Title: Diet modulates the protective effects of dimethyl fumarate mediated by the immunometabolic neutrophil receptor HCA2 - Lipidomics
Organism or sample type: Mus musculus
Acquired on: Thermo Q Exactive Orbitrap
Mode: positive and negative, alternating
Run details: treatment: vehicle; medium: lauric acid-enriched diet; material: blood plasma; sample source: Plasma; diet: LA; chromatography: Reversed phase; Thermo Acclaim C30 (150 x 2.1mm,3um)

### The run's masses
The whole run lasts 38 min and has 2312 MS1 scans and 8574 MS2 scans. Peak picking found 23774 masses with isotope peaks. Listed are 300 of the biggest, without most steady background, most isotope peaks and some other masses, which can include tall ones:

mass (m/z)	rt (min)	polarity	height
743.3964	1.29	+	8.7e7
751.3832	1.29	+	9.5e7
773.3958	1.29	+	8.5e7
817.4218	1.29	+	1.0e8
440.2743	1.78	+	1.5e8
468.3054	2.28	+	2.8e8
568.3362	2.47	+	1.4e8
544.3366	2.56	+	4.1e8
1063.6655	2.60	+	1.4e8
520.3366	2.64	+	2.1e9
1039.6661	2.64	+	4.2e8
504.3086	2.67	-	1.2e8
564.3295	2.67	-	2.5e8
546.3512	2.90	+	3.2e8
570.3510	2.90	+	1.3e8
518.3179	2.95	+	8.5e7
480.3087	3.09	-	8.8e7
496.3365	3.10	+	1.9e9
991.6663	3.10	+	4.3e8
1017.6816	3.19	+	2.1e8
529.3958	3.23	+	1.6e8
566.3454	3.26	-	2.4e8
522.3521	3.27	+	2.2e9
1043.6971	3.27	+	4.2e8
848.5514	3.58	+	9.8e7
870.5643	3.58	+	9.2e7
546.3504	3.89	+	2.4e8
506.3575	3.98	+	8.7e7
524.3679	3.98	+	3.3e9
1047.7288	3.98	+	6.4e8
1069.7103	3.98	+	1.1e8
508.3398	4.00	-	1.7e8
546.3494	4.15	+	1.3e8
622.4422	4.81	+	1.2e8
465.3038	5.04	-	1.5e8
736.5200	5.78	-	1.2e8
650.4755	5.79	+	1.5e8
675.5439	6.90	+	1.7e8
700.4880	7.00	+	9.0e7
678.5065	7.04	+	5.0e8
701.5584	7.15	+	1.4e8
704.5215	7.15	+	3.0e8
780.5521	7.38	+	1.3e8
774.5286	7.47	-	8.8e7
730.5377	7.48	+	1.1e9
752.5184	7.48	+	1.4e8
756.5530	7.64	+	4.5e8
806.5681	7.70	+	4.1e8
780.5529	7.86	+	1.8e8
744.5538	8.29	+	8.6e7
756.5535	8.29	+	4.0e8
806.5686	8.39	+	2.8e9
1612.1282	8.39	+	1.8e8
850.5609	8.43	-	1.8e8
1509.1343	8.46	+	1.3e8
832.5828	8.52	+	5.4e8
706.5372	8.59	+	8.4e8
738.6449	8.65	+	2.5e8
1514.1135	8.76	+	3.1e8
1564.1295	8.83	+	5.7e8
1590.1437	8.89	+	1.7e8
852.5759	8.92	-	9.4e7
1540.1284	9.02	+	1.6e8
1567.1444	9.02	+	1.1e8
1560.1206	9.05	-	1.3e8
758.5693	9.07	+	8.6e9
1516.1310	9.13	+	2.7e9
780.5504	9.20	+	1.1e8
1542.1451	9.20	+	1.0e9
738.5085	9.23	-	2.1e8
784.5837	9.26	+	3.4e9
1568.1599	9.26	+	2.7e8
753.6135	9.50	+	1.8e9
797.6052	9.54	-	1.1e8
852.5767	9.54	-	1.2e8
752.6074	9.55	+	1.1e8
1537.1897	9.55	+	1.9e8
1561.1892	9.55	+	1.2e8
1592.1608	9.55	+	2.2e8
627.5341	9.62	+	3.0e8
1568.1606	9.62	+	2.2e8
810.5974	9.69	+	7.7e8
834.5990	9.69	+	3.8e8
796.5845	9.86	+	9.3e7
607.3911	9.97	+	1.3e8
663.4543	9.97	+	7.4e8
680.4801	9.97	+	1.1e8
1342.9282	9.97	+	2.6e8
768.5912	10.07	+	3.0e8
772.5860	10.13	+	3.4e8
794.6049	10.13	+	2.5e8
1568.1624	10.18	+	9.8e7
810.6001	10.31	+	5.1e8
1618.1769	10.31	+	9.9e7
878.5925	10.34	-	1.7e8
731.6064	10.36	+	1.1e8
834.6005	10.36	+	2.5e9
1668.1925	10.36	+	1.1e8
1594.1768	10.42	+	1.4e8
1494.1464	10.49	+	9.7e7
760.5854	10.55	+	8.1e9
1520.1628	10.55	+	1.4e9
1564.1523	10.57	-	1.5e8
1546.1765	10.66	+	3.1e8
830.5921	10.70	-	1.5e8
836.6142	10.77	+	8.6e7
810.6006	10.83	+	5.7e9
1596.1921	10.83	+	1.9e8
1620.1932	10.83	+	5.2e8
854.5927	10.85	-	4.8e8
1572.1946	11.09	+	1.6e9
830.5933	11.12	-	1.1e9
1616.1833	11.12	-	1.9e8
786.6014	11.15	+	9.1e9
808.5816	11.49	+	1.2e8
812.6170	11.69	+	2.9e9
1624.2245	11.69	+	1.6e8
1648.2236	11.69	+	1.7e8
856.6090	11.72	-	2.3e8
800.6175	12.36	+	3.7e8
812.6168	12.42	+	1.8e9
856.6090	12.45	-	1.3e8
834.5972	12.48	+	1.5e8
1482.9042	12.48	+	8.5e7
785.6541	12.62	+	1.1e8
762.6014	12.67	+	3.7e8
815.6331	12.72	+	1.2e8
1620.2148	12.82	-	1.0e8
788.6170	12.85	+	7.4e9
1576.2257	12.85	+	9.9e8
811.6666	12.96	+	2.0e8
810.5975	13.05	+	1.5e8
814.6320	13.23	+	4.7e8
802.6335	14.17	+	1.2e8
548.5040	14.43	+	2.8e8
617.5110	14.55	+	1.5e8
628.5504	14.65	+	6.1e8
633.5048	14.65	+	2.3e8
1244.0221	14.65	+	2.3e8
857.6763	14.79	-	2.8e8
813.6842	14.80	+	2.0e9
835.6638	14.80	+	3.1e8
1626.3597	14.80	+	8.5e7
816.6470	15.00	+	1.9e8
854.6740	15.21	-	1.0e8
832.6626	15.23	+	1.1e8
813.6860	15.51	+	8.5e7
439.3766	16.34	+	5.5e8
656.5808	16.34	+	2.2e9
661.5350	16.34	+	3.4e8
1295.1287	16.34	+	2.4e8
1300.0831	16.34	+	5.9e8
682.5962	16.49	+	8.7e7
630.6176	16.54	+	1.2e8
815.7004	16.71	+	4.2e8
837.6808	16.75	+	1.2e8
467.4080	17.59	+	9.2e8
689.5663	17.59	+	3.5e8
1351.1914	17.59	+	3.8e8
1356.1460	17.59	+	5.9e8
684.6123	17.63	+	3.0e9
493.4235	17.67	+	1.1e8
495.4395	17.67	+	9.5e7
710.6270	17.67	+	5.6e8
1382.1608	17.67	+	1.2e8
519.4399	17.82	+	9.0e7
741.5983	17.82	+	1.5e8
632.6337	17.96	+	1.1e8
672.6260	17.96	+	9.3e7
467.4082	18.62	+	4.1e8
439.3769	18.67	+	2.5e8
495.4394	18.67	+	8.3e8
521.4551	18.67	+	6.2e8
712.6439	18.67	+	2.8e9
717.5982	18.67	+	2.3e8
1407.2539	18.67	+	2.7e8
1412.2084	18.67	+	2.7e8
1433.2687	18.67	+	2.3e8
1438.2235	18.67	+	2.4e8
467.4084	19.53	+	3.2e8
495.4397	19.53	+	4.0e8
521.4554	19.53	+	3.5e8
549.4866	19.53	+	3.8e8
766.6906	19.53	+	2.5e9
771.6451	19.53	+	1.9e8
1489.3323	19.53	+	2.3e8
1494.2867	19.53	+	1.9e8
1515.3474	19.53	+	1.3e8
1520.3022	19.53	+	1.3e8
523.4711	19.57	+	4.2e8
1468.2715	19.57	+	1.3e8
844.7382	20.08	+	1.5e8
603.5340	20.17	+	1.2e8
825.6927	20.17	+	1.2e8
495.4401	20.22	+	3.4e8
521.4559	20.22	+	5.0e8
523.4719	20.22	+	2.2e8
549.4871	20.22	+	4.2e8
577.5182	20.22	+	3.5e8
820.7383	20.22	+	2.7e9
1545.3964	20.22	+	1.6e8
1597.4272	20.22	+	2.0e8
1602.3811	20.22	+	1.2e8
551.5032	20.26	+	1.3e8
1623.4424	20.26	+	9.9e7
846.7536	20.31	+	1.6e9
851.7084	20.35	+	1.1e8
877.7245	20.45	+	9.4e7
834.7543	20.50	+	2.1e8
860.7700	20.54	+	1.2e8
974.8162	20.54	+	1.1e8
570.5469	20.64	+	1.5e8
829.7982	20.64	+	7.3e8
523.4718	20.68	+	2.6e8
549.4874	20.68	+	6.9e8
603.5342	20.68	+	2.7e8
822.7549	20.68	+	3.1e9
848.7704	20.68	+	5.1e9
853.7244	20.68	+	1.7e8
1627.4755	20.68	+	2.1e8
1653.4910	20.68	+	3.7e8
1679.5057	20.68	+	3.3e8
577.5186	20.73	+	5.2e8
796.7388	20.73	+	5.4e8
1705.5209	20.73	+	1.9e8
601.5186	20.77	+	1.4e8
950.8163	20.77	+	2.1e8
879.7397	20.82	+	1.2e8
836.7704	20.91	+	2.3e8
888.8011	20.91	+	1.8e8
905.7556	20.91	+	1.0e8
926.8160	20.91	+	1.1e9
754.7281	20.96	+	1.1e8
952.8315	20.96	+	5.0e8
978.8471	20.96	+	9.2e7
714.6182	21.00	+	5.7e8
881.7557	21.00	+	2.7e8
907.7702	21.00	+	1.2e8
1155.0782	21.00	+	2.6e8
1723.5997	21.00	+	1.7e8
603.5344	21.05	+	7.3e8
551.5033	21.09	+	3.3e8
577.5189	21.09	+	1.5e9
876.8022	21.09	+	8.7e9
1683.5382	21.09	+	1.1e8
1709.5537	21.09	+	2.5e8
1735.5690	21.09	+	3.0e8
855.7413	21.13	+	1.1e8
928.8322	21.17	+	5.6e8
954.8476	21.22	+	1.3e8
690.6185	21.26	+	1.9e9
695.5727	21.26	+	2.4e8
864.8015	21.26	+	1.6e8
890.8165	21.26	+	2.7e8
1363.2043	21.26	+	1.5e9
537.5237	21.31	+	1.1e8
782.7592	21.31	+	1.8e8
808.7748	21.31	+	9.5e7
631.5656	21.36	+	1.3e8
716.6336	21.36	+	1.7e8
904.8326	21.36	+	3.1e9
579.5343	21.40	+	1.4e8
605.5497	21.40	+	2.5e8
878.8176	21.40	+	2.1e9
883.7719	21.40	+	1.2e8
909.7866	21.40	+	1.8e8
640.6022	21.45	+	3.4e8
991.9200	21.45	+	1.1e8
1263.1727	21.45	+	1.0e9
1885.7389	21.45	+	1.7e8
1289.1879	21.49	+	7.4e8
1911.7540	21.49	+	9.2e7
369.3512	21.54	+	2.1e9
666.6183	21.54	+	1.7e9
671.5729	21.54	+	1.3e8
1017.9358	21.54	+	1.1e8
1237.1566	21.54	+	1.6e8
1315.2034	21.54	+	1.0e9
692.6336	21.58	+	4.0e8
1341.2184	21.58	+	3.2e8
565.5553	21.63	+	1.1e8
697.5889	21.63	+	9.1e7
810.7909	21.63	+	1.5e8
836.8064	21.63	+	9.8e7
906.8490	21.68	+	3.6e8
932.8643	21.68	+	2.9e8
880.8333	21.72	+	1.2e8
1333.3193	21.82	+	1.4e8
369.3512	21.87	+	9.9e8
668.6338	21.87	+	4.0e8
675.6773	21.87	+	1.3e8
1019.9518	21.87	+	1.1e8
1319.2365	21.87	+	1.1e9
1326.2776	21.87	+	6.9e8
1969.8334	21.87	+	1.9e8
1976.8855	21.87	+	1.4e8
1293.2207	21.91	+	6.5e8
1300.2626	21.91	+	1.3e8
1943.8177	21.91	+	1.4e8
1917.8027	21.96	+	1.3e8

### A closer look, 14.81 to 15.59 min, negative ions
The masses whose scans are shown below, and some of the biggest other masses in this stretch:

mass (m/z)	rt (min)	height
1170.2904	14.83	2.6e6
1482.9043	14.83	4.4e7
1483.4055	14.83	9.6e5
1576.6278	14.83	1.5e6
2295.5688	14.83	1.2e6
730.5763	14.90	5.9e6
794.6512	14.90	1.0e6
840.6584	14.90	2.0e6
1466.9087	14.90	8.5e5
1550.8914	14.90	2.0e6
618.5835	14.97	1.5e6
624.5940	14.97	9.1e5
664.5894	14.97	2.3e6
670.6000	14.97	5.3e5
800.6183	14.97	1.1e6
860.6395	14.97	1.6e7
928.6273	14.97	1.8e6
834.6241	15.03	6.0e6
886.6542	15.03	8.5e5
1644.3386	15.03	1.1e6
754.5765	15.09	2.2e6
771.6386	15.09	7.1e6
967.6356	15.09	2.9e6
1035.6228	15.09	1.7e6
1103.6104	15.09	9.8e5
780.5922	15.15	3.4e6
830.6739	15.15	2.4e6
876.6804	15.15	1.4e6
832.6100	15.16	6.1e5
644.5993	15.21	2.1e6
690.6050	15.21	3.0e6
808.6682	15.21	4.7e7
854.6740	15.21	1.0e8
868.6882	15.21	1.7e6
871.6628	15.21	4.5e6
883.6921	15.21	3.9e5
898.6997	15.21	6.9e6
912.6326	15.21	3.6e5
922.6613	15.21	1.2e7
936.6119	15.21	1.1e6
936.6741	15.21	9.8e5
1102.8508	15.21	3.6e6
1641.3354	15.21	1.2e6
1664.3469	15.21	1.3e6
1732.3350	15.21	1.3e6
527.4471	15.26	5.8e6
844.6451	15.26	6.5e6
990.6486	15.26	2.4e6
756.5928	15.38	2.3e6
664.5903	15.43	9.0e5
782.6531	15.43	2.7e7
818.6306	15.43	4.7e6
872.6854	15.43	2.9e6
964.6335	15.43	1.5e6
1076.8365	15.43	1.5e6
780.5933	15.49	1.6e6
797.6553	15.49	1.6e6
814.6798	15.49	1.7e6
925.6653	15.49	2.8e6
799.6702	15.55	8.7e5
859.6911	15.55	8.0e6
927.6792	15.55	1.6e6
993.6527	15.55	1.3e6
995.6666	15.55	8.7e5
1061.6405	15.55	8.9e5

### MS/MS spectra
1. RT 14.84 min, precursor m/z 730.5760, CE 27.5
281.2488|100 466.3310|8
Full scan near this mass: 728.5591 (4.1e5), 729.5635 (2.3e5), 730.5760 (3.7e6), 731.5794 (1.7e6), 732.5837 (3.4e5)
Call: Ion C41H81NO7P-, likely [M-H]- of C41H82NO7P; structure open. Likely class: Glycerophospholipids.
Assigned peaks: m/z 281.2488 C18H33O2-; m/z 466.3310 C23H49NO6P-

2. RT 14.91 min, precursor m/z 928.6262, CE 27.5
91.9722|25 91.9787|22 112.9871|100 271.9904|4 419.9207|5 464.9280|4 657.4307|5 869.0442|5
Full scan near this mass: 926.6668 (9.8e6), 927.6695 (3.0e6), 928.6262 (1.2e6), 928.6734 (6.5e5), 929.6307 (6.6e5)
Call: Ion formula C48H92NNaO12P-; adduct and structure open. This ion alone may not settle the call.

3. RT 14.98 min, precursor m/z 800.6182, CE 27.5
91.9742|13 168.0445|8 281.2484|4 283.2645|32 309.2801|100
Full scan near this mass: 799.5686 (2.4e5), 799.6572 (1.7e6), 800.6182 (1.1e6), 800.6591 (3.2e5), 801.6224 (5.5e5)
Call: Ion C45H87NO8P-, likely [M-H]- of C45H88NO8P; structure open. Likely class: Glycerophospholipids.
Assigned peaks: m/z 168.0445 C4H11NO4P-; m/z 281.2484 C18H33O2-; m/z 283.2645 C18H35O2-; m/z 309.2801 C20H37O2-

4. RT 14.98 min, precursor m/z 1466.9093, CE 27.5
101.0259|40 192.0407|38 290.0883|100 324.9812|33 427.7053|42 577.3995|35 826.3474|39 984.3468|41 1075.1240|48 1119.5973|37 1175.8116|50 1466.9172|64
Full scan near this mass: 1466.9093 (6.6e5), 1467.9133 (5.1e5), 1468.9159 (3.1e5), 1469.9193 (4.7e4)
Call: Ion C73H132N3O26-, likely [M-H]- of C73H133N3O26; structure open.
Chance of each structure for C73H133N3O26 [M-H]-: GM2 d18:1/24:0, CCCCCCCCCCCCCC=CC(O)C(COC1OC(CO)C(OC2OC(CO)C(OC3OC(CO)C(O)C(O)C3NC(C)=O)C(OC3(C(=O)O)CC(O)C(NC(C)=O)C(C(O)C(O)CO)O3)C2O)C(O)C1O)NC(=O)CCCCCCCCCCCCCCCCCCCCCCC, p=0.39; GM2 d18:0/24:1, CCCCCCCCC=CCCCCCCCCCCCCCC(=O)NC(COC1OC(CO)C(OC2OC(CO)C(OC3OC(CO)C(O)C(O)C3NC(C)=O)C(OC3(C(=O)O)CC(O)C(NC(C)=O)C(C(O)C(O)CO)O3)C2O)C(O)C1O)C(O)CCCCCCCCCCCCCCC, p=0.10; GM2 d20:0/22:1, CCCCCCCCC=CCCCCCCCCCCCC(=O)NC(COC1OC(CO)C(OC2OC(CO)C(OC3OC(CO)C(O)C(O)C3NC(C)=O)C(OC3(C(=O)O)CC(O)C(NC(C)=O)C(C(O)C(O)CO)O3)C2O)C(O)C1O)C(O)CCCCCCCCCCCCCCCCC, p=0.06; CCCCCCCCCCCCCC=CC(O)C(COC1OC(CO)C(OC2OC(CO)C(OC3OC(COC4(C(=O)O)CC(O)C(NC(C)=O)C(C(O)C(O)CO)O4)C(O)C(O)C3NC(C)=O)C(O)C2O)C(O)C1O)NC(=O)CCCCCCCCCCCCCCCCCCCCCCC, p=0.06; GM2 d20:1/22:0, CCCCCCCCCCCCCCCC=CC(O)C(COC1OC(CO)C(OC2OC(CO)C(OC3OC(CO)C(O)C(O)C3NC(C)=O)C(OC3(C(=O)O)CC(O)C(NC(C)=O)C(C(O)C(O)CO)O3)C2O)C(O)C1O)NC(=O)CCCCCCCCCCCCCCCCCCCCC, p=0.05; none of these, p=0.34
Assigned peaks: m/z 101.0259 C4H5O3-; m/z 192.0407 C8H6N3O3-; m/z 290.0883 C11H16NO8-; m/z 324.9812 C7H5N2O13-; m/z 1466.9172 C73H132N3O26- precursor

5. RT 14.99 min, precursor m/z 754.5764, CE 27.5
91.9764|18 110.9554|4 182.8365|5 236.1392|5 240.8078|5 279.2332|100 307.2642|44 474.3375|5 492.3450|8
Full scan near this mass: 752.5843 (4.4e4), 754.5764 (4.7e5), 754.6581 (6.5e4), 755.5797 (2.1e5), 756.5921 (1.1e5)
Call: Ion C43H81NO7P-, likely [M-H]- of C43H82NO7P; structure open. Likely class: Glycerophospholipids.
Assigned peaks: m/z 279.2332 C18H31O2-; m/z 307.2642 C20H35O2-; m/z 474.3375 C25H49NO5P-; m/z 492.3450 C25H51NO6P-

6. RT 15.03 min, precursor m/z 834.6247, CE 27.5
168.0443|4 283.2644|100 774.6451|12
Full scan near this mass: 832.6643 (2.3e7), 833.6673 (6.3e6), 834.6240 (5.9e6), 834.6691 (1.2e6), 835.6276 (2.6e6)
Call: Probably PC 36:0, C44H88NO8P, as [M+HCOO]-.
Assigned peaks: m/z 168.0443 C4H11NO4P-; m/z 283.2644 C18H35O2-

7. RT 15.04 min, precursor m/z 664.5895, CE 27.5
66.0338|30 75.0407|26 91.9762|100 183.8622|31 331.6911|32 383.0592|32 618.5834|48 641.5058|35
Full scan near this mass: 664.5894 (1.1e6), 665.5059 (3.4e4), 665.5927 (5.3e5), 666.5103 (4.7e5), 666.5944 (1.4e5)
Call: Best ion formula, uncertain: C41H78NO5-.
Assigned peaks: m/z 66.0338 C4H4N-; m/z 618.5834 C40H76NO3- (CH2O2 lost)

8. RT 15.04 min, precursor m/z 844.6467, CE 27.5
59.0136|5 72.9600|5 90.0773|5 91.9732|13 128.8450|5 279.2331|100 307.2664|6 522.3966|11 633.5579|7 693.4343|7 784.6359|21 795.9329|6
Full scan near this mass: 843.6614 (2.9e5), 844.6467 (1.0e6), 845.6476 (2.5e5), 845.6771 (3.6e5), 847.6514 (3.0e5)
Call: A weak lead: PC O-38:2, C46H90NO7P, [M+HCOO]-.
Assigned peaks: m/z 59.0136 C2H3O2-; m/z 279.2331 C18H31O2-; m/z 307.2664 C20H35O2-; m/z 522.3966 C27H57NO6P-

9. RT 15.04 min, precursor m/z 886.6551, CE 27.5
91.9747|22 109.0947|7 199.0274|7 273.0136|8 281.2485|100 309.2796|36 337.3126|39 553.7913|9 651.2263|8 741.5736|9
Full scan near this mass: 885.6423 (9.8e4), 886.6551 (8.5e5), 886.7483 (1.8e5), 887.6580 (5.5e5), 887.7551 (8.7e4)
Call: Ion formula C49H93NO10P-; adduct and structure open. Likely class: Glycerophospholipids.
Assigned peaks: m/z 281.2485 C18H33O2-; m/z 309.2796 C20H37O2-; m/z 337.3126 C22H41O2-

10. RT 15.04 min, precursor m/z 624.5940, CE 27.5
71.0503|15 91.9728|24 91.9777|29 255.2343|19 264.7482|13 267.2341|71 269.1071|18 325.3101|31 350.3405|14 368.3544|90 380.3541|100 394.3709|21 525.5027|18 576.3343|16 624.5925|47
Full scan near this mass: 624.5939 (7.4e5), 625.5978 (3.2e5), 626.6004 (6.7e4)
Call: Best ion formula, uncertain: C39H78NO4-. Likely class: Sphingolipids.
Assigned peaks: m/z 71.0503 C4H7O-; m/z 255.2343 C16H31O2-; m/z 267.2341 C17H31O2-; m/z 325.3101 C21H41O2-; m/z 368.3544 C23H46NO2-; m/z 380.3541 C24H46NO2-; m/z 394.3709 C25H48NO2-; m/z 525.5027 C37H65O-; m/z 624.5925 C39H78NO4- precursor

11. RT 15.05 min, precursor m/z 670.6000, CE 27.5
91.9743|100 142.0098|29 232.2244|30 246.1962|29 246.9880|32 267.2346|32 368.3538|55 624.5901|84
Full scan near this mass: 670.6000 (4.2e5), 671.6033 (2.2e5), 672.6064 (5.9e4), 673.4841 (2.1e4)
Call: Best ion formula, uncertain: C40H80NO6-.

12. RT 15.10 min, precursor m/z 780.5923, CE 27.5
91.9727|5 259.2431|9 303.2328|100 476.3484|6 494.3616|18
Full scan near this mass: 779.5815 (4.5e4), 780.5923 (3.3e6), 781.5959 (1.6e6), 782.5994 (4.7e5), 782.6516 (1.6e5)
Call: Ion C45H83NO7P-, likely [M-H]- of C45H84NO7P; structure open. Likely class: Glycerophospholipids.
Assigned peaks: m/z 259.2431 C19H31-; m/z 303.2328 C20H31O2-; m/z 494.3616 C25H53NO6P-

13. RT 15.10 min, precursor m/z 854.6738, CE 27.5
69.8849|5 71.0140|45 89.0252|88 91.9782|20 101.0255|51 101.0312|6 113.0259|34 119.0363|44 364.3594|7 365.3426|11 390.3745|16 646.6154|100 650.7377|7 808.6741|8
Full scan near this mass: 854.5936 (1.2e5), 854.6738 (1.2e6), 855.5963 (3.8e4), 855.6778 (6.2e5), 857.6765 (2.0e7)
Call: Ion formula C49H92NO10-; adduct and structure open.
Assigned peaks: m/z 71.0140 C3H3O2-; m/z 89.0252 C3H5O3-; m/z 101.0255 C4H5O3-; m/z 113.0259 C5H5O3-; m/z 119.0363 C4H7O4-; m/z 364.3594 C24H46NO-; m/z 365.3426 C24H45O2-; m/z 390.3745 C26H48NO-; m/z 646.6154 C42H80NO3-; m/z 808.6741 C48H90NO8- (CH2O2 lost)

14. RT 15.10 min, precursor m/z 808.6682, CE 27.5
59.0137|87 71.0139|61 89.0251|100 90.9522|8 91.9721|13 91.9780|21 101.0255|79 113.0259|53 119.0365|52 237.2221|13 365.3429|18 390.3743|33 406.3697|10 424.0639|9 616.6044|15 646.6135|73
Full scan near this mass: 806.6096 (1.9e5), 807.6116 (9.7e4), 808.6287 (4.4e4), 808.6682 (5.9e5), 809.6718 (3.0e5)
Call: Comes out with scan 13, and the two masses fit one molecule, C48H91NO8, as [M+HCOO]- there and [M-H]- here. That would make the ion C48H90NO8-.
Assigned peaks: m/z 59.0137 C2H3O2-; m/z 71.0139 C3H3O2-; m/z 89.0251 C3H5O3-; m/z 101.0255 C4H5O3-; m/z 113.0259 C5H5O3-; m/z 119.0365 C4H7O4-; m/z 237.2221 C16H29O-; m/z 365.3429 C24H45O2-; m/z 390.3743 C26H48NO-; m/z 406.3697 C26H48NO2-; m/z 616.6044 C41H78NO2-; m/z 646.6135 C42H80NO3-

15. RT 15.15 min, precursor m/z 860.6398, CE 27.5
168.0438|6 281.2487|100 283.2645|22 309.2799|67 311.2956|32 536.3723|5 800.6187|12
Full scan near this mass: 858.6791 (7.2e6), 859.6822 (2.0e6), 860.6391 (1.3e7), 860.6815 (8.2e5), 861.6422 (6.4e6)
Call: [M+HCOO]- of PC 38:1, C46H90NO8P (rule-based lipid annotation). Sum composition; the individual chains are not resolved.
Assigned peaks: m/z 168.0438 C4H11NO4P-; m/z 281.2487 C18H33O2-; m/z 283.2645 C18H35O2-; m/z 309.2799 C20H37O2-; m/z 311.2956 C20H39O2-; m/z 536.3723 C27H55NO7P-; m/z 800.6187 C45H87NO8P- (C2H4O2 lost)

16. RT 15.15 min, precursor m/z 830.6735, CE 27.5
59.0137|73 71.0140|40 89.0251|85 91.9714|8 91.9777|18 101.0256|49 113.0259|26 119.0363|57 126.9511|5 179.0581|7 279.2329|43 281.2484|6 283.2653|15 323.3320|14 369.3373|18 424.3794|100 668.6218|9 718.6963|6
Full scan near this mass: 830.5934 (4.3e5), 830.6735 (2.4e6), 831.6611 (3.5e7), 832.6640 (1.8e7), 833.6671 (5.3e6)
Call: Probably HexCer 41:0;O4, C47H93NO10, as [M-H]-.
Assigned peaks: m/z 59.0137 C2H3O2-; m/z 71.0140 C3H3O2-; m/z 89.0251 C3H5O3-; m/z 101.0256 C4H5O3-; m/z 113.0259 C5H5O3-; m/z 119.0363 C4H7O4-; m/z 179.0581 C6H11O6-; m/z 279.2329 C18H31O2-; m/z 281.2484 C18H33O2-; m/z 283.2653 C18H35O2-; m/z 323.3320 C22H43O-; m/z 369.3373 C23H45O3-; m/z 424.3794 C26H50NO3-; m/z 668.6218 C41H82NO5-

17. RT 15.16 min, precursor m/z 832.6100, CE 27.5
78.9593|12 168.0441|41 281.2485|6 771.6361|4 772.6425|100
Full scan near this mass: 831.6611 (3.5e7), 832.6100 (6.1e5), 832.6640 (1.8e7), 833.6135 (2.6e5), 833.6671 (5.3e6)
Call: Best ion formula, uncertain: C45H87NO10P-. Some main peaks are unassigned, so the spectrum may be mixed. The spectrum may be mixed.

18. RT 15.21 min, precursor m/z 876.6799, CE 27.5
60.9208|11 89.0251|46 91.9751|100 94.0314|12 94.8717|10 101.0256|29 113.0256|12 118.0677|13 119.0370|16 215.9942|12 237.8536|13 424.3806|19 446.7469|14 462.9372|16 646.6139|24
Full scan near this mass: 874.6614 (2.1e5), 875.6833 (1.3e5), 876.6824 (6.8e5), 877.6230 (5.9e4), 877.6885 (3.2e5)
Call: Elutes with scan 16, and the two masses fit one molecule, C47H93NO10, as [M-H]- there and [M+HCOO]- here. The ion is then C48H94NO12-.
Assigned peaks: m/z 89.0251 C3H5O3-; m/z 94.0314 C5H4NO-; m/z 101.0256 C4H5O3-; m/z 113.0256 C5H5O3-; m/z 118.0677 C8H8N-; m/z 424.3806 C26H50NO3-; m/z 646.6139 C42H80NO3-

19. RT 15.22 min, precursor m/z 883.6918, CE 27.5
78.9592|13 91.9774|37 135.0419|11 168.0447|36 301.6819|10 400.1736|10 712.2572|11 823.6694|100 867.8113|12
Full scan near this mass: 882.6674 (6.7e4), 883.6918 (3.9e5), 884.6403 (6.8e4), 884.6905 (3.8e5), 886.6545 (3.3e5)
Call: Lipid: SM 44:3;O2 (C49H95N2O6P, [M+HCOO]-).
Assigned peaks: m/z 78.9592 O3P-; m/z 135.0419 C3H7N2O4-; m/z 823.6694 C48H92N2O6P- (C2H4O2 lost)

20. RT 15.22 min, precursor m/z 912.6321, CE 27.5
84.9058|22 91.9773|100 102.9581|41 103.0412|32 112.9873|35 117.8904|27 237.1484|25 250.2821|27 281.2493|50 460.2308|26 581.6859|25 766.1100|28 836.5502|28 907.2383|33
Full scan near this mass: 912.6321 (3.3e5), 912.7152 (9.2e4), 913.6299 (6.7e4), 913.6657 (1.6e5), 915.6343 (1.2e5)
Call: Comes out with scan 8, and together they fit one molecule, C46H90NO7P, as [M+HCOO]- there and [M+HCOO+HCOONa]- here. The ion is then C48H92NNaO11P-.

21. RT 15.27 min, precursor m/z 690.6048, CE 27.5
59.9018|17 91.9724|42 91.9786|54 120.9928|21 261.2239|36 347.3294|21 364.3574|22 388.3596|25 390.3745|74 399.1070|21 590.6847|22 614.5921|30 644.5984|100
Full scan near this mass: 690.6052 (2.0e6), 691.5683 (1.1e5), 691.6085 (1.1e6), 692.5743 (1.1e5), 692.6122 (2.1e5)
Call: Best ion formula, uncertain: C43H80NO5-.
Assigned peaks: m/z 261.2239 C18H29O-; m/z 364.3574 C24H46NO-; m/z 388.3596 C26H46NO-; m/z 390.3745 C26H48NO-; m/z 614.5921 C41H76NO2- (C2H4O3 lost); m/z 644.5984 C42H78NO3- (CH2O2 lost)

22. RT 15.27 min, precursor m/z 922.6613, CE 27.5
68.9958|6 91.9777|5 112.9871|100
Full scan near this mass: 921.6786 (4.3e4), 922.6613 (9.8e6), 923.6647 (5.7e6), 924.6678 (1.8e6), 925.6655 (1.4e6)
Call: Appears at about the same time as scan 14, and together they fit one molecule, C48H91NO8, as [M-H]- there and [M+CF3COO]- here. Probably HexCer 42:2;O2, C48H91NO8, as [M+CF3COO]-. This ion alone may not settle the call.
Assigned peaks: m/z 68.9958 CF3-

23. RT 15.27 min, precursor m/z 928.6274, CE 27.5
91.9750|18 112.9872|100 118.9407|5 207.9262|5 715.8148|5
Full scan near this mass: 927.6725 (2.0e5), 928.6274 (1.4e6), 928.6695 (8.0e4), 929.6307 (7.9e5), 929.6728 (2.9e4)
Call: Appears at about the same time as scan 15, and together they fit one molecule, C46H90NO8P, as [M+HCOO]- there and [M+HCOO+HCOONa]- here. That would make the ion C48H92NNaO12P-.
Assigned peaks: m/z 207.9262 CNNaO8P-

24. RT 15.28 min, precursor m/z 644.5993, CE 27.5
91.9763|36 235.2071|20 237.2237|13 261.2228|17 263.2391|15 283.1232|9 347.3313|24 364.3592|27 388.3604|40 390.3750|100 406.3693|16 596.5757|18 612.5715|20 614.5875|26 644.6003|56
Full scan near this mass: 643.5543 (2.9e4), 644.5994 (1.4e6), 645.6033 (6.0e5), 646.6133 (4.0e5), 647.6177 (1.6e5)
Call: Comes out with scan 21, whose fragments include this mass, so it may be a piece formed before the scan. Going by this scan only: Ion formula C42H78NO3-; adduct and structure open.
Assigned peaks: m/z 235.2071 C16H27O-; m/z 237.2237 C16H29O-; m/z 261.2228 C18H29O-; m/z 263.2391 C18H31O-; m/z 347.3313 C24H43O-; m/z 364.3592 C24H46NO-; m/z 388.3604 C26H46NO-; m/z 390.3750 C26H48NO-; m/z 406.3693 C26H48NO2-; m/z 596.5757 C41H74NO- (CH4O2 lost); m/z 612.5715 C41H74NO2- (CH4O lost); m/z 614.5875 C41H76NO2- (CH2O lost); m/z 644.6003 C42H78NO3- precursor

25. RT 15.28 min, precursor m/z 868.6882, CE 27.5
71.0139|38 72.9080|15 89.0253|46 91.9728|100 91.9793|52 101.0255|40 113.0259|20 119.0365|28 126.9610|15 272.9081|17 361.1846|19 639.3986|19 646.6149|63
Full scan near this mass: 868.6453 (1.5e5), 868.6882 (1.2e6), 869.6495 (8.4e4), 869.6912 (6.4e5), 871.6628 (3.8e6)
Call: Ion formula C50H94NO10-; adduct and structure open. This ion alone may not settle the call.

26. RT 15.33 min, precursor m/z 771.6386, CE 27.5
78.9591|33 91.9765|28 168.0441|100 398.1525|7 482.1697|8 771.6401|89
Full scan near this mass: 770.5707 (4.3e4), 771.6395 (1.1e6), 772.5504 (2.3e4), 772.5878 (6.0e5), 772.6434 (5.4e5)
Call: Ion C44H88N2O6P-, likely [M-H]- of C44H89N2O6P; structure open. Likely class: Sphingolipids.
Assigned peaks: m/z 78.9591 O3P-; m/z 168.0441 C4H11NO4P-; m/z 771.6401 C44H88N2O6P- precursor

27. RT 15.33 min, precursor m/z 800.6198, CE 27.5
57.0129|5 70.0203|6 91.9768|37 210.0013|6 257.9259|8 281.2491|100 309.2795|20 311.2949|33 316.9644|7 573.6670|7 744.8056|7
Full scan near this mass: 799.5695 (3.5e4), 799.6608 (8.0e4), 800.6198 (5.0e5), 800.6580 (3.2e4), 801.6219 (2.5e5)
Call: Appears at about the same time as scan 15, whose fragments include this mass, so it may be a piece broken off in the ion source. Without that clue: Ion C45H87NO8P-, likely [M-H]- of C45H88NO8P; structure open. Likely class: Glycerophospholipids.
Chance of each structure for C45H88NO8P [M-H]-: CCCCCCCCC=CCCCCCCCC(=O)OCC(COP(=O)(O)OCCN(C)C)OC(=O)CCCCCCCCCCCCCCCCCCC, p=0.08; CCCCCCCCC=CCCCCCCCC(=O)OC(COC(=O)CCCCCCCCCCCCCCCCCCC)COP(=O)(O)OCCN(C)C, p=0.08; none of these, p=0.84
Assigned peaks: m/z 281.2491 C18H33O2-; m/z 309.2795 C20H37O2-; m/z 311.2949 C20H39O2-

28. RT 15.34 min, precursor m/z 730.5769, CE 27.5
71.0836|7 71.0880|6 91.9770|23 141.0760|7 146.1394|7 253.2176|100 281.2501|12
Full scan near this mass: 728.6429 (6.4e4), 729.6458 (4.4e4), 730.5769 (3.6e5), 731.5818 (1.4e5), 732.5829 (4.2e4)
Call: A weak lead: PE O-36:1, C41H82NO7P, [M-H]-.
Assigned peaks: m/z 71.0880 C5H11-; m/z 253.2176 C16H29O2-; m/z 281.2501 C18H33O2-

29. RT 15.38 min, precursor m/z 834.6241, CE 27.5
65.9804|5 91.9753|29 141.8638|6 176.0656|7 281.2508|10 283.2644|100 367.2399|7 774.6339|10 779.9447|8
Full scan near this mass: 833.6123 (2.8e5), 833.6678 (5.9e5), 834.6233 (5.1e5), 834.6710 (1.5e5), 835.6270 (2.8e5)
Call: A weak lead: PC 36:0, C44H88NO8P, [M+HCOO]-. This scan alone may not settle the call.
Assigned peaks: m/z 281.2508 C18H33O2-; m/z 283.2644 C18H35O2-; m/z 367.2399 C21H36O3P-

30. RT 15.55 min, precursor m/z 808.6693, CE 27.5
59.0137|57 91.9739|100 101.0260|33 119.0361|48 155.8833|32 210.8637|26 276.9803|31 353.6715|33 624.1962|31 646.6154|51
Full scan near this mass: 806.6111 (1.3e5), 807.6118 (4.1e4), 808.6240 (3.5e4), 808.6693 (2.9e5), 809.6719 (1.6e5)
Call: This mass peaks at the same time as that of scan 22, and the two masses fit one molecule, C48H91NO8, as [M+CF3COO]- there and [M-H]- here. That would make the ion C48H90NO8-.

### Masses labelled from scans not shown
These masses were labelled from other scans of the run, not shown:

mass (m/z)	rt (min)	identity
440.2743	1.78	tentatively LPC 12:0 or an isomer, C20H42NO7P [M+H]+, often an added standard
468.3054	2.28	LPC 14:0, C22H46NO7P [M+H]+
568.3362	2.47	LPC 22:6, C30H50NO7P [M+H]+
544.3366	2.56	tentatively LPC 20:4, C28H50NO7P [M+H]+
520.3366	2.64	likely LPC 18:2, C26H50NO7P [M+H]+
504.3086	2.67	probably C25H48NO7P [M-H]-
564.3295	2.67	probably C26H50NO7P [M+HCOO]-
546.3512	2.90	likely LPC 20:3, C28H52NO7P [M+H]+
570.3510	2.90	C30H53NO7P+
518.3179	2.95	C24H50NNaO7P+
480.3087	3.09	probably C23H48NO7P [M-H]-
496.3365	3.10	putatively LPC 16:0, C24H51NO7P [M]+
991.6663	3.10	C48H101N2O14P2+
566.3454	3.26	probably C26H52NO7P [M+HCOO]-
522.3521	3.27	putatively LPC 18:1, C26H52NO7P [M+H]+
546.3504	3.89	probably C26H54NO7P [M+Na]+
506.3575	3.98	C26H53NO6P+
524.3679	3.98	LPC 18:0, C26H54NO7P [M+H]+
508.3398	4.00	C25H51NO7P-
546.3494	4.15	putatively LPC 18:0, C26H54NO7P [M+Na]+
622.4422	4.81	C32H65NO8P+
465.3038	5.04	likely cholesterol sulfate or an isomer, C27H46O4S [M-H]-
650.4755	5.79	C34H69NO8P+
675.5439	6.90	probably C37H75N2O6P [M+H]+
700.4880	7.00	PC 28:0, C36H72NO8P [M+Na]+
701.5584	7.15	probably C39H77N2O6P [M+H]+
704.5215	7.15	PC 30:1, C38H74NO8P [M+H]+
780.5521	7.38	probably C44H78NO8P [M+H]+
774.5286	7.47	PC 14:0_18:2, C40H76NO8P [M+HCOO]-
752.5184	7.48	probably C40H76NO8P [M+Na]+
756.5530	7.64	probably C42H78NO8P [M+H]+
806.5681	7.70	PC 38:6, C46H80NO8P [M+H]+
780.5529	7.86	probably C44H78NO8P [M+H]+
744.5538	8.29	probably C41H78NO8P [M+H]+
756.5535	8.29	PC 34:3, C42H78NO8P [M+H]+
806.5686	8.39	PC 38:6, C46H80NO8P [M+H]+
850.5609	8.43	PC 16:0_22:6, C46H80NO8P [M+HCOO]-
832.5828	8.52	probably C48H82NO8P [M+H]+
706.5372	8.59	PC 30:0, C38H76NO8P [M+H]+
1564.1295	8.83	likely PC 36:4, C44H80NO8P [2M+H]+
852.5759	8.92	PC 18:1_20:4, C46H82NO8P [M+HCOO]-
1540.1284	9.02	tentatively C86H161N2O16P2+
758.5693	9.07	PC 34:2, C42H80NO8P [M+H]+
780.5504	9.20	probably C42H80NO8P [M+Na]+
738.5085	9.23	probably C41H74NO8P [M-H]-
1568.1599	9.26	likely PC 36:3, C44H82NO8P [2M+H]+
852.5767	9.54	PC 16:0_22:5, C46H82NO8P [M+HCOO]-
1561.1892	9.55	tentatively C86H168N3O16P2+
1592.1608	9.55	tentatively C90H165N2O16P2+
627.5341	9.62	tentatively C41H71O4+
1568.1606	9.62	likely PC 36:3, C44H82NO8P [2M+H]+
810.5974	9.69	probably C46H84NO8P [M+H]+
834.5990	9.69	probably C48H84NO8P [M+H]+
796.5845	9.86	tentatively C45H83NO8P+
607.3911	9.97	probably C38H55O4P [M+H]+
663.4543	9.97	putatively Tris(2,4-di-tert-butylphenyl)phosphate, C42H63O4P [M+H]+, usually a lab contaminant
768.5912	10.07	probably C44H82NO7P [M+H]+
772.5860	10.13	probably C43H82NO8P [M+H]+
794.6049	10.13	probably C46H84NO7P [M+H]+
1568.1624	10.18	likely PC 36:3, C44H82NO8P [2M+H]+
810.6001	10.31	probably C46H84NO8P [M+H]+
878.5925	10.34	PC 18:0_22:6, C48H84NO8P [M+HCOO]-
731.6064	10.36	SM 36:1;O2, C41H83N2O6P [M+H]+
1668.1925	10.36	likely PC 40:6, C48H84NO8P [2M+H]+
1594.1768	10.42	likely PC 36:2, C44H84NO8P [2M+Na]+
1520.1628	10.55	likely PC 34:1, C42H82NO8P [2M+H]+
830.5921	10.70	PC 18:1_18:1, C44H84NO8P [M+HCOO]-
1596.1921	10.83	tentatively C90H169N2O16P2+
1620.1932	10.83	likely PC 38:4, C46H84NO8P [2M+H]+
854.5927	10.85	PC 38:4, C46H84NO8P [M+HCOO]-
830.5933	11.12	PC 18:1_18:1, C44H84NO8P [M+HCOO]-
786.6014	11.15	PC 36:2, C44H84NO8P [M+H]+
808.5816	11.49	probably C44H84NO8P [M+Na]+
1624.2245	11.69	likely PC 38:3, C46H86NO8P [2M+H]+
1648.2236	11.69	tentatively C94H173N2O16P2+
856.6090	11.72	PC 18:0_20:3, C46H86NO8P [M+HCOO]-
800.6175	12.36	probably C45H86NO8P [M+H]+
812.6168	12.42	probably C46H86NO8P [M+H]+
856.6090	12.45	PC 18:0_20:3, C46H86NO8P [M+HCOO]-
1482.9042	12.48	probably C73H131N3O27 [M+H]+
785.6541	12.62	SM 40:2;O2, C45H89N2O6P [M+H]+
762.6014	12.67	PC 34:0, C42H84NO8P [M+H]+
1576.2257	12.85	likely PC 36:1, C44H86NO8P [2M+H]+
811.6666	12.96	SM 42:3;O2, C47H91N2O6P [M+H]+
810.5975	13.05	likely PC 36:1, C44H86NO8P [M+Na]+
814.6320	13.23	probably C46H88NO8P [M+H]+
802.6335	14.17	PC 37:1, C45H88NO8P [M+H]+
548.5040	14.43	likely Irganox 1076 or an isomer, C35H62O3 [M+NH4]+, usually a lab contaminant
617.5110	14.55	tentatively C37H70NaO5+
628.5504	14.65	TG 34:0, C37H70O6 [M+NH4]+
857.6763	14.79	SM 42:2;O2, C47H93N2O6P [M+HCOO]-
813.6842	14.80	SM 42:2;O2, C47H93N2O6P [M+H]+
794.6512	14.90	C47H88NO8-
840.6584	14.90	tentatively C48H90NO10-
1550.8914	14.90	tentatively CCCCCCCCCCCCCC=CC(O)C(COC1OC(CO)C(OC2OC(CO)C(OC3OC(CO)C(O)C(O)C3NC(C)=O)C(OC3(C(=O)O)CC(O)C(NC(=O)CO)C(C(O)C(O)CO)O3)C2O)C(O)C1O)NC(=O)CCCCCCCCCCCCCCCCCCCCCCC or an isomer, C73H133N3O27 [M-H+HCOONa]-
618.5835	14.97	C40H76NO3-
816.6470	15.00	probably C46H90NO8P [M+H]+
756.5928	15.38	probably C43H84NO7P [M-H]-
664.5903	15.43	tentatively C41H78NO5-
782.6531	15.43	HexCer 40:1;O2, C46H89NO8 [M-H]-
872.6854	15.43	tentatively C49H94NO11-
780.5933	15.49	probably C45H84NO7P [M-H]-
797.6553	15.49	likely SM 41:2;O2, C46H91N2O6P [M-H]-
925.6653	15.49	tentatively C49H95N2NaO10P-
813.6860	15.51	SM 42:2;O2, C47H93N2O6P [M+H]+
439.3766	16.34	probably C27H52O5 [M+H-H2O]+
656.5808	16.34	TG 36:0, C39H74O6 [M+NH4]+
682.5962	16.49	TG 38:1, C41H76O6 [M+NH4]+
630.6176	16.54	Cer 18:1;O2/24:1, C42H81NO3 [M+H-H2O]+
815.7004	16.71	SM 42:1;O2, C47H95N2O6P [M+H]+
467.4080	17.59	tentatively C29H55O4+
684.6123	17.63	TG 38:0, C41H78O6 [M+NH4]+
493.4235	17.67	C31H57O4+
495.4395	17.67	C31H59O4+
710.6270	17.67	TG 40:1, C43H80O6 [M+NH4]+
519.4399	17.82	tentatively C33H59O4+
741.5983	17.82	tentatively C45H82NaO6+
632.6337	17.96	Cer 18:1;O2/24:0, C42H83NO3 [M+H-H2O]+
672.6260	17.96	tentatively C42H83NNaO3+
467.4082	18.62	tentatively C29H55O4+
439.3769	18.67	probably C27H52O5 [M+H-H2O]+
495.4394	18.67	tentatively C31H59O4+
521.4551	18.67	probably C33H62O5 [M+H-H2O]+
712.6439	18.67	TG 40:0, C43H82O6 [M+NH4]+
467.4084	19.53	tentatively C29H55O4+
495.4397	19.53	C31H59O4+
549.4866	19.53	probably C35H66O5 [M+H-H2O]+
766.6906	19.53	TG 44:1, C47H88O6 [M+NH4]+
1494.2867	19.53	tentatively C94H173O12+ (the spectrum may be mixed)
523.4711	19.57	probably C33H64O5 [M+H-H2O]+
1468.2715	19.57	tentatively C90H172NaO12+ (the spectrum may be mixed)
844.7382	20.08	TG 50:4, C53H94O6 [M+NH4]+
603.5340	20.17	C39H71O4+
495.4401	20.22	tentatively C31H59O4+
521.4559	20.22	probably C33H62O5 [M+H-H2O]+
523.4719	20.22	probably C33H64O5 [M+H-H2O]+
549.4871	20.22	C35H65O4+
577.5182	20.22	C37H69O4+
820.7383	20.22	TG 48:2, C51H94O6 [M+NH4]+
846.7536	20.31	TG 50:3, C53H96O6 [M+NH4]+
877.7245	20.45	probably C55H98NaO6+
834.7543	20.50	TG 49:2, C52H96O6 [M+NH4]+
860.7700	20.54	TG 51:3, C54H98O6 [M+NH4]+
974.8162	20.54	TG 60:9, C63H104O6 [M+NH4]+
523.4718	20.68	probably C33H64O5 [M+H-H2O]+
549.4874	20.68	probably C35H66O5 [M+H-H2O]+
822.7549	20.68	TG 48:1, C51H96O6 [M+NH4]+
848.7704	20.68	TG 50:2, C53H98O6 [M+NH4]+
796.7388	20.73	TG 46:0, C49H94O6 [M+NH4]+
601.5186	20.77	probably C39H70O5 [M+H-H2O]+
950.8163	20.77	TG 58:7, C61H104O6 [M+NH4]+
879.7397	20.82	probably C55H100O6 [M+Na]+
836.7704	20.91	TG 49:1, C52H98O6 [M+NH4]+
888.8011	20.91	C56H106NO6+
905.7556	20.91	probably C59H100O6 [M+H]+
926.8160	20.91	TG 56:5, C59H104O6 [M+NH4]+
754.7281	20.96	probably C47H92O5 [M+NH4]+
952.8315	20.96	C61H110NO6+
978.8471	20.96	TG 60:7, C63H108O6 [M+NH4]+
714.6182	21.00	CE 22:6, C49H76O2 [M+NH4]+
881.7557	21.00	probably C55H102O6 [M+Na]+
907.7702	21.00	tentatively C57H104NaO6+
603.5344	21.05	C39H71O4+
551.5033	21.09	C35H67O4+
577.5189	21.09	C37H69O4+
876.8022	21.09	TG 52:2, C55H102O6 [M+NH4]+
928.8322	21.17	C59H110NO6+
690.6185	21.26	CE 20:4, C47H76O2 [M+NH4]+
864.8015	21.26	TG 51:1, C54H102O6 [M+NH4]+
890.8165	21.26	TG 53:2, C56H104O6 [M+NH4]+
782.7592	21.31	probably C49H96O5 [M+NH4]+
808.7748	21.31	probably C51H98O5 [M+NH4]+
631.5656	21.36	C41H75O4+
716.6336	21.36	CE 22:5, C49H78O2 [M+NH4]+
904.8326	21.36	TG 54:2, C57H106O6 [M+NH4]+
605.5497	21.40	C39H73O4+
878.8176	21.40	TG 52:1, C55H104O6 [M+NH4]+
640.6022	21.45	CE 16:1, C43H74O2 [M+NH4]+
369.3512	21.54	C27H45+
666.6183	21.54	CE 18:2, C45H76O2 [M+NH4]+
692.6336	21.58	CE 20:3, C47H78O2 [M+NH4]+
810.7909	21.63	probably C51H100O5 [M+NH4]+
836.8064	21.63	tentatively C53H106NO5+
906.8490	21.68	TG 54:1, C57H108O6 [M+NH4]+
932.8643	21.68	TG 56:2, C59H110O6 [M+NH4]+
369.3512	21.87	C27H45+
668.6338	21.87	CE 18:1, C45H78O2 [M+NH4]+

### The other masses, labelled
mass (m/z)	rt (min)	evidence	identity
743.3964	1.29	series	probably a PEG-type polymer or detergent, one of a series 44.026 Da apart in neutral mass
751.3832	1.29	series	probably a PEG-type polymer or detergent, one of a series 44.026 Da apart in neutral mass
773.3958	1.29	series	probably a PEG-type polymer or detergent, one of a series 44.026 Da apart in neutral mass
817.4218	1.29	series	probably a PEG-type polymer or detergent, one of a series 44.026 Da apart in neutral mass
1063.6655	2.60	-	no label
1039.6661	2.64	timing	probably [2M+H]+ of the molecule that gives 520.3366 (likely LPC 18:2)
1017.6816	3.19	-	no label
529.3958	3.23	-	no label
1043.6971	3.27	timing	probably [2M+H]+ of the molecule that gives 522.3521 (putatively LPC 18:1)
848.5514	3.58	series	probably a PEG-type polymer or detergent, one of a series 44.026 Da apart in neutral mass
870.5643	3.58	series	probably a PEG-type polymer or detergent, one of a series 44.026 Da apart in neutral mass
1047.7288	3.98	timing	probably [2M+H]+ of the molecule that gives 524.3679 (LPC 18:0)
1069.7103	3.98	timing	probably [2M+Na]+ of the molecule that gives 524.3679 (LPC 18:0)
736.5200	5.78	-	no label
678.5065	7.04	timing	probably [M+H]+ of the molecule that gives 700.4880 (PC 28:0)
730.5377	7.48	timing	probably [M+H]+ of the molecule that gives 752.5184 (C40H76NO8P)
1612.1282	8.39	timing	probably [2M+H]+ of the molecule that gives 806.5686 (PC 38:6)
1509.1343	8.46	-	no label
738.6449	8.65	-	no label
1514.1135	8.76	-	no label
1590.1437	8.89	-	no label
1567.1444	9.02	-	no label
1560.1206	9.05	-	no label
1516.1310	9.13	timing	probably [2M+H]+ of the molecule that gives 758.5693 (PC 34:2)
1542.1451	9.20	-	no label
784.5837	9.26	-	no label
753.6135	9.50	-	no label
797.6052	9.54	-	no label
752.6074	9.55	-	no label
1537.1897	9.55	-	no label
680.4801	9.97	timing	probably [M+NH4]+ of the molecule that gives 663.4543 (putatively Tris(2,4-di-tert-butylphenyl)phosphate), usually a lab contaminant
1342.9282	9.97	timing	probably [2M+NH4]+ of the molecule that gives 663.4543 (putatively Tris(2,4-di-tert-butylphenyl)phosphate), usually a lab contaminant
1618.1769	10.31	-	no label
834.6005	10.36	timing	probably [M+H]+ of the molecule that gives 1668.1925 (likely PC 40:6)
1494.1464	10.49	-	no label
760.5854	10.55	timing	probably [M+H]+ of the molecule that gives 1520.1628 (likely PC 34:1)
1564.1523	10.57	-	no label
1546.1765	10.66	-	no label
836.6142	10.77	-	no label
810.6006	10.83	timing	probably [M+H]+ of the molecule that gives 1620.1932 (likely PC 38:4)
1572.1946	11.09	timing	probably [2M+H]+ of the molecule that gives 786.6014 (PC 36:2)
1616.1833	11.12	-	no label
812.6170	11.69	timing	probably [M+H]+ of the molecule that gives 1624.2245 (likely PC 38:3)
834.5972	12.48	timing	probably [M+Na]+ of the molecule that gives 812.6168 (C46H86NO8P)
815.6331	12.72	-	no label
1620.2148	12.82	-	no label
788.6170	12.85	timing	probably [M+H]+ of the molecule that gives 1576.2257 (likely PC 36:1)
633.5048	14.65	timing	probably [M+Na]+ of the molecule that gives 628.5504 (TG 34:0)
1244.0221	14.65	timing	probably [2M+Na]+ of the molecule that gives 628.5504 (TG 34:0)
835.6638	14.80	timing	probably [M+Na]+ of the molecule that gives 813.6842 (SM 42:2;O2)
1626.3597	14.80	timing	probably [2M+H]+ of the molecule that gives 813.6842 (SM 42:2;O2)
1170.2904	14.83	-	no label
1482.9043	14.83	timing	probably [M-H]- of the molecule that gives 1550.8914 (C73H133N3O27)
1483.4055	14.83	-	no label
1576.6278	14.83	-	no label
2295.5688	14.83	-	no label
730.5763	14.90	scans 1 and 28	tentatively PE O-36:1, C41H82NO7P [M-H]-
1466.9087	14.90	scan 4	probably C73H133N3O26 [M-H]-
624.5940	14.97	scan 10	tentatively C39H78NO4-
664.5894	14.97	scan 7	tentatively C41H78NO5-
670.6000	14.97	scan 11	tentatively C40H80NO6-
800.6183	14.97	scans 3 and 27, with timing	C45H87NO8P-, probably an in-source fragment of the molecule that gives 860.6395 (PC 38:1)
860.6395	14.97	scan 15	PC 38:1, C46H90NO8P [M+HCOO]-
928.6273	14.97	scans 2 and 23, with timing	probably [M+HCOO+HCOONa]- of the molecule that gives 860.6395 (PC 38:1)
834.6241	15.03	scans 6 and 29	likely PC 36:0, C44H88NO8P [M+HCOO]-
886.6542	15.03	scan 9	C49H93NO10P-
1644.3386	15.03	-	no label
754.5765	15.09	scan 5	probably C43H82NO7P [M-H]-
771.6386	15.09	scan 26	probably C44H89N2O6P [M-H]-
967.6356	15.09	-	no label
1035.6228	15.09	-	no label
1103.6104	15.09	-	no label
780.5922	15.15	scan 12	probably C45H84NO7P [M-H]-
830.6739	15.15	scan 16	likely HexCer 41:0;O4, C47H93NO10 [M-H]-
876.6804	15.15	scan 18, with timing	probably [M+HCOO]- of the molecule that gives 830.6739 (likely HexCer 41:0;O4)
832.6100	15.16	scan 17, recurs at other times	tentatively C45H87NO10P- (the spectrum may be mixed) (perhaps background, or a peak's tail)
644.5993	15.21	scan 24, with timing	C42H78NO3-, probably an in-source fragment of the molecule that gives 690.6050 (tentatively C43H80NO5-)
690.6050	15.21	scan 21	tentatively C43H80NO5-
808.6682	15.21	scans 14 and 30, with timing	probably [M-H]- of the molecule that gives 922.6613 (likely HexCer 42:2;O2)
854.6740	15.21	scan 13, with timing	probably [M+HCOO]- of the molecule that gives 922.6613 (likely HexCer 42:2;O2)
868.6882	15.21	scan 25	probably C50H94NO10-
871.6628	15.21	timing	probably [M+NO3]- of the molecule that gives 922.6613 (likely HexCer 42:2;O2)
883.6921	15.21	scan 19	SM 44:3;O2, C49H95N2O6P [M+HCOO]-
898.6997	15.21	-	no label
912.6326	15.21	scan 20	tentatively C48H92NNaO11P-
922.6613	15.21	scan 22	likely HexCer 42:2;O2, C48H91NO8 [M+CF3COO]-
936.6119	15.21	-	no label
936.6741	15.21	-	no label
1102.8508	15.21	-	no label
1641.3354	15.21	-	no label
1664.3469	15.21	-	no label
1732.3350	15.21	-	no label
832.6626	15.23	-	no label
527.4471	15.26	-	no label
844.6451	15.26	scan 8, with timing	tentatively PC O-38:2, C46H90NO7P [M+HCOO]-, though it may just be [M+Cl]- of the molecule that gives 922.6613 (likely HexCer 42:2;O2)
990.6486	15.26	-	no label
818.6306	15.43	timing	probably [M+Cl]- of the molecule that gives 782.6531 (HexCer 40:1;O2)
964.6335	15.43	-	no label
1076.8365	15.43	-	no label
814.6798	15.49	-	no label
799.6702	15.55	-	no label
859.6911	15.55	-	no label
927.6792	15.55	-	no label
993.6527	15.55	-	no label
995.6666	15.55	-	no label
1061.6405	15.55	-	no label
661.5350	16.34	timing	probably [M+Na]+ of the molecule that gives 656.5808 (TG 36:0)
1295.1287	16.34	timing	probably [2M+NH4]+ of the molecule that gives 656.5808 (TG 36:0)
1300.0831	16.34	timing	probably [2M+Na]+ of the molecule that gives 656.5808 (TG 36:0)
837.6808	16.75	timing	probably [M+Na]+ of the molecule that gives 815.7004 (SM 42:1;O2)
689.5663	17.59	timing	probably [M+Na]+ of the molecule that gives 684.6123 (TG 38:0)
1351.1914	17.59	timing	probably [2M+NH4]+ of the molecule that gives 684.6123 (TG 38:0)
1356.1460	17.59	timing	probably [2M+Na]+ of the molecule that gives 684.6123 (TG 38:0)
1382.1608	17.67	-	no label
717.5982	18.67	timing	probably [M+Na]+ of the molecule that gives 712.6439 (TG 40:0)
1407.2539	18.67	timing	probably [2M+NH4]+ of the molecule that gives 712.6439 (TG 40:0)
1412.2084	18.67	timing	probably [2M+Na]+ of the molecule that gives 712.6439 (TG 40:0)
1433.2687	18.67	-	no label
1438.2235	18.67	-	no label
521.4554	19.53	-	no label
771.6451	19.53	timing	probably [M+Na]+ of the molecule that gives 766.6906 (TG 44:1)
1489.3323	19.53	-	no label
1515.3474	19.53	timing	probably [2M+NH4]+ of the molecule that gives 766.6906 (TG 44:1)
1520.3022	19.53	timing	probably [2M+Na]+ of the molecule that gives 766.6906 (TG 44:1)
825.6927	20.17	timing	probably [M+Na]+ of the molecule that gives 820.7383 (TG 48:2)
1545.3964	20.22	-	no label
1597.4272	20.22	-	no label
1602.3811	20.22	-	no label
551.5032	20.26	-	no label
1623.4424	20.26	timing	probably [2M+NH4]+ of the molecule that gives 820.7383 (TG 48:2)
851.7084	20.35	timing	probably [M+Na]+ of the molecule that gives 846.7536 (TG 50:3)
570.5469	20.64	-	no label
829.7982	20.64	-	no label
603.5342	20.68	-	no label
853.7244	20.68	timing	probably [M+Na]+ of the molecule that gives 848.7704 (TG 50:2)
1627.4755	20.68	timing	probably [2M+NH4]+ of the molecule that gives 822.7549 (TG 48:1)
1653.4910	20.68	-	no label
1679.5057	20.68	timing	probably [2M+NH4]+ of the molecule that gives 848.7704 (TG 50:2)
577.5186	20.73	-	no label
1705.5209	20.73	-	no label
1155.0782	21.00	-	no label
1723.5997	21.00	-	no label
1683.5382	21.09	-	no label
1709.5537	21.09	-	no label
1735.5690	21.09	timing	probably [2M+NH4]+ of the molecule that gives 876.8022 (TG 52:2)
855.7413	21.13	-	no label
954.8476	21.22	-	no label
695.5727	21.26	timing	probably [M+Na]+ of the molecule that gives 690.6185 (CE 20:4)
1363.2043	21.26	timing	probably [2M+NH4]+ of the molecule that gives 690.6185 (CE 20:4)
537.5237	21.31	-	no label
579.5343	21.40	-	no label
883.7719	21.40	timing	probably [M+Na]+ of the molecule that gives 878.8176 (TG 52:1)
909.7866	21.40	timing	probably [M+Na]+ of the molecule that gives 904.8326 (TG 54:2)
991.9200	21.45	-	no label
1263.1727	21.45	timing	probably [2M+NH4]+ of the molecule that gives 640.6022 (CE 16:1)
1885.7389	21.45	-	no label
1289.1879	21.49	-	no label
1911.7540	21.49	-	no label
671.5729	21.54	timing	probably [M+Na]+ of the molecule that gives 666.6183 (CE 18:2)
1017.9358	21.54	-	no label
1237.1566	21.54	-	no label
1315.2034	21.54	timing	probably [2M+NH4]+ of the molecule that gives 666.6183 (CE 18:2)
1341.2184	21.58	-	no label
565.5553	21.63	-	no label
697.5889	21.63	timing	probably [M+Na]+ of the molecule that gives 692.6336 (CE 20:3)
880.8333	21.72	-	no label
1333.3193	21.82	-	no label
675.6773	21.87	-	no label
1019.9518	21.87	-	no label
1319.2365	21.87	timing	probably [2M+NH4]+ of the molecule that gives 668.6338 (CE 18:1)
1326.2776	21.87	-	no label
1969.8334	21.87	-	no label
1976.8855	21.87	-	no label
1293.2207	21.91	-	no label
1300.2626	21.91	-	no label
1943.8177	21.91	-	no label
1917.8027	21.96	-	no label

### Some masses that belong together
- At 2.64 min, 2 masses probably come from one molecule, likely LPC 18:2 (C26H50NO7P): 520.3366 [M+H]+ and 1039.6661 [2M+H]+.
- At 3.27 min, 2 masses probably come from one molecule, putatively LPC 18:1 (C26H52NO7P): 522.3521 [M+H]+ and 1043.6971 [2M+H]+.
- At 3.98 min, 3 masses probably come from one molecule, LPC 18:0 (C26H54NO7P): 524.3679 [M+H]+, 1047.7288 [2M+H]+ and 1069.7103 [2M+Na]+.
- At 7.00 min, 2 masses probably come from one molecule, PC 28:0 (C36H72NO8P): 700.4880 [M+Na]+ and 678.5065 [M+H]+.
- At 7.48 min, 2 masses probably come from one molecule, C40H76NO8P: 752.5184 [M+Na]+ and 730.5377 [M+H]+.
- At 8.39 min, 2 masses probably come from one molecule, PC 38:6 (C46H80NO8P): 806.5686 [M+H]+ and 1612.1282 [2M+H]+.
- At 9.07 min, 2 masses probably come from one molecule, PC 34:2 (C42H80NO8P): 758.5693 [M+H]+ and 1516.1310 [2M+H]+.
- At 9.97 min, 3 masses probably come from one molecule, putatively Tris(2,4-di-tert-butylphenyl)phosphate (C42H63O4P), usually a lab contaminant: 663.4543 [M+H]+, 680.4801 [M+NH4]+ and 1342.9282 [2M+NH4]+.
- At 10.36 min, 2 masses probably come from one molecule, likely PC 40:6 (C48H84NO8P): 1668.1925 [2M+H]+ and 834.6005 [M+H]+.
- At 10.55 min, 2 masses probably come from one molecule, likely PC 34:1 (C42H82NO8P): 1520.1628 [2M+H]+ and 760.5854 [M+H]+.
- At 10.83 min, 2 masses probably come from one molecule, likely PC 38:4 (C46H84NO8P): 1620.1932 [2M+H]+ and 810.6006 [M+H]+.
- At 11.15 min, 2 masses probably come from one molecule, PC 36:2 (C44H84NO8P): 786.6014 [M+H]+ and 1572.1946 [2M+H]+.
- At 11.69 min, 2 masses probably come from one molecule, likely PC 38:3 (C46H86NO8P): 1624.2245 [2M+H]+ and 812.6170 [M+H]+.
- At 12.42 min, 2 masses probably come from one molecule, C46H86NO8P: 812.6168 [M+H]+ and 834.5972 [M+Na]+.
- At 12.85 min, 2 masses probably come from one molecule, likely PC 36:1 (C44H86NO8P): 1576.2257 [2M+H]+ and 788.6170 [M+H]+.
- At 14.65 min, 3 masses probably come from one molecule, TG 34:0 (C37H70O6): 628.5504 [M+NH4]+, 633.5048 [M+Na]+ and 1244.0221 [2M+Na]+.
- At 14.80 min, 3 masses probably come from one molecule, SM 42:2;O2 (C47H93N2O6P): 813.6842 [M+H]+, 835.6638 [M+Na]+ and 1626.3597 [2M+H]+.
- At 14.90 min, 2 masses probably come from one molecule, tentatively CCCCCCCCCCCCCC=CC(O)C(COC1OC(CO)C(OC2OC(CO)C(OC3OC(CO)C(O)C(O)C3NC(C)=O)C(OC3(C(=O)O)CC(O)C(NC(=O)CO)C(C(O)C(O)CO)O3)C2O)C(O)C1O)NC(=O)CCCCCCCCCCCCCCCCCCCCCCC or an isomer (C73H133N3O27): 1550.8914 [M-H+HCOONa]- and 1482.9043 [M-H]-.
- At 14.97 min, 3 masses probably come from one molecule, PC 38:1 (C46H90NO8P): 860.6395 [M+HCOO]-, 928.6273 [M+HCOO+HCOONa]- and 800.6183 fragment.
- At 15.15 min, 2 masses probably come from one molecule, likely HexCer 41:0;O4 (C47H93NO10): 830.6739 [M-H]- and 876.6804 [M+HCOO]-.
- At 15.21 min, 4 masses probably come from one molecule, likely HexCer 42:2;O2 (C48H91NO8): 922.6613 [M+CF3COO]-, 808.6682 [M-H]-, 854.6740 [M+HCOO]- and 871.6628 [M+NO3]-.
- At 15.43 min, 2 masses probably come from one molecule, HexCer 40:1;O2 (C46H89NO8): 782.6531 [M-H]- and 818.6306 [M+Cl]-.
- At 16.34 min, 4 masses probably come from one molecule, TG 36:0 (C39H74O6): 656.5808 [M+NH4]+, 661.5350 [M+Na]+, 1300.0831 [2M+Na]+ and 1295.1287 [2M+NH4]+.
- At 16.71 min, 2 masses probably come from one molecule, SM 42:1;O2 (C47H95N2O6P): 815.7004 [M+H]+ and 837.6808 [M+Na]+.
- At 17.63 min, 4 masses probably come from one molecule, TG 38:0 (C41H78O6): 684.6123 [M+NH4]+, 689.5663 [M+Na]+, 1356.1460 [2M+Na]+ and 1351.1914 [2M+NH4]+.
- At 18.67 min, 4 masses probably come from one molecule, TG 40:0 (C43H82O6): 712.6439 [M+NH4]+, 717.5982 [M+Na]+, 1412.2084 [2M+Na]+ and 1407.2539 [2M+NH4]+.
- At 19.53 min, 4 masses probably come from one molecule, TG 44:1 (C47H88O6): 766.6906 [M+NH4]+, 771.6451 [M+Na]+, 1520.3022 [2M+Na]+ and 1515.3474 [2M+NH4]+.
- At 20.22 min, 3 masses probably come from one molecule, TG 48:2 (C51H94O6): 820.7383 [M+NH4]+, 825.6927 [M+Na]+ and 1623.4424 [2M+NH4]+.
- At 20.31 min, 2 masses probably come from one molecule, TG 50:3 (C53H96O6): 846.7536 [M+NH4]+ and 851.7084 [M+Na]+.
- At 20.68 min, 3 masses probably come from one molecule, TG 50:2 (C53H98O6): 848.7704 [M+NH4]+, 853.7244 [M+Na]+ and 1679.5057 [2M+NH4]+.
- At 20.68 min, 2 masses probably come from one molecule, TG 48:1 (C51H96O6): 822.7549 [M+NH4]+ and 1627.4755 [2M+NH4]+.
- At 21.09 min, 2 masses probably come from one molecule, TG 52:2 (C55H102O6): 876.8022 [M+NH4]+ and 1735.5690 [2M+NH4]+.
- At 21.26 min, 3 masses probably come from one molecule, CE 20:4 (C47H76O2): 690.6185 [M+NH4]+, 695.5727 [M+Na]+ and 1363.2043 [2M+NH4]+.
- At 21.36 min, 2 masses probably come from one molecule, TG 54:2 (C57H106O6): 904.8326 [M+NH4]+ and 909.7866 [M+Na]+.
- At 21.40 min, 2 masses probably come from one molecule, TG 52:1 (C55H104O6): 878.8176 [M+NH4]+ and 883.7719 [M+Na]+.
- At 21.45 min, 2 masses probably come from one molecule, CE 16:1 (C43H74O2): 640.6022 [M+NH4]+ and 1263.1727 [2M+NH4]+.
- At 21.54 min, 3 masses probably come from one molecule, CE 18:2 (C45H76O2): 666.6183 [M+NH4]+, 671.5729 [M+Na]+ and 1315.2034 [2M+NH4]+.
- At 21.58 min, 2 masses probably come from one molecule, CE 20:3 (C47H78O2): 692.6336 [M+NH4]+ and 697.5889 [M+Na]+.
- At 21.87 min, 2 masses probably come from one molecule, CE 18:1 (C45H78O2): 668.6338 [M+NH4]+ and 1319.2365 [2M+NH4]+.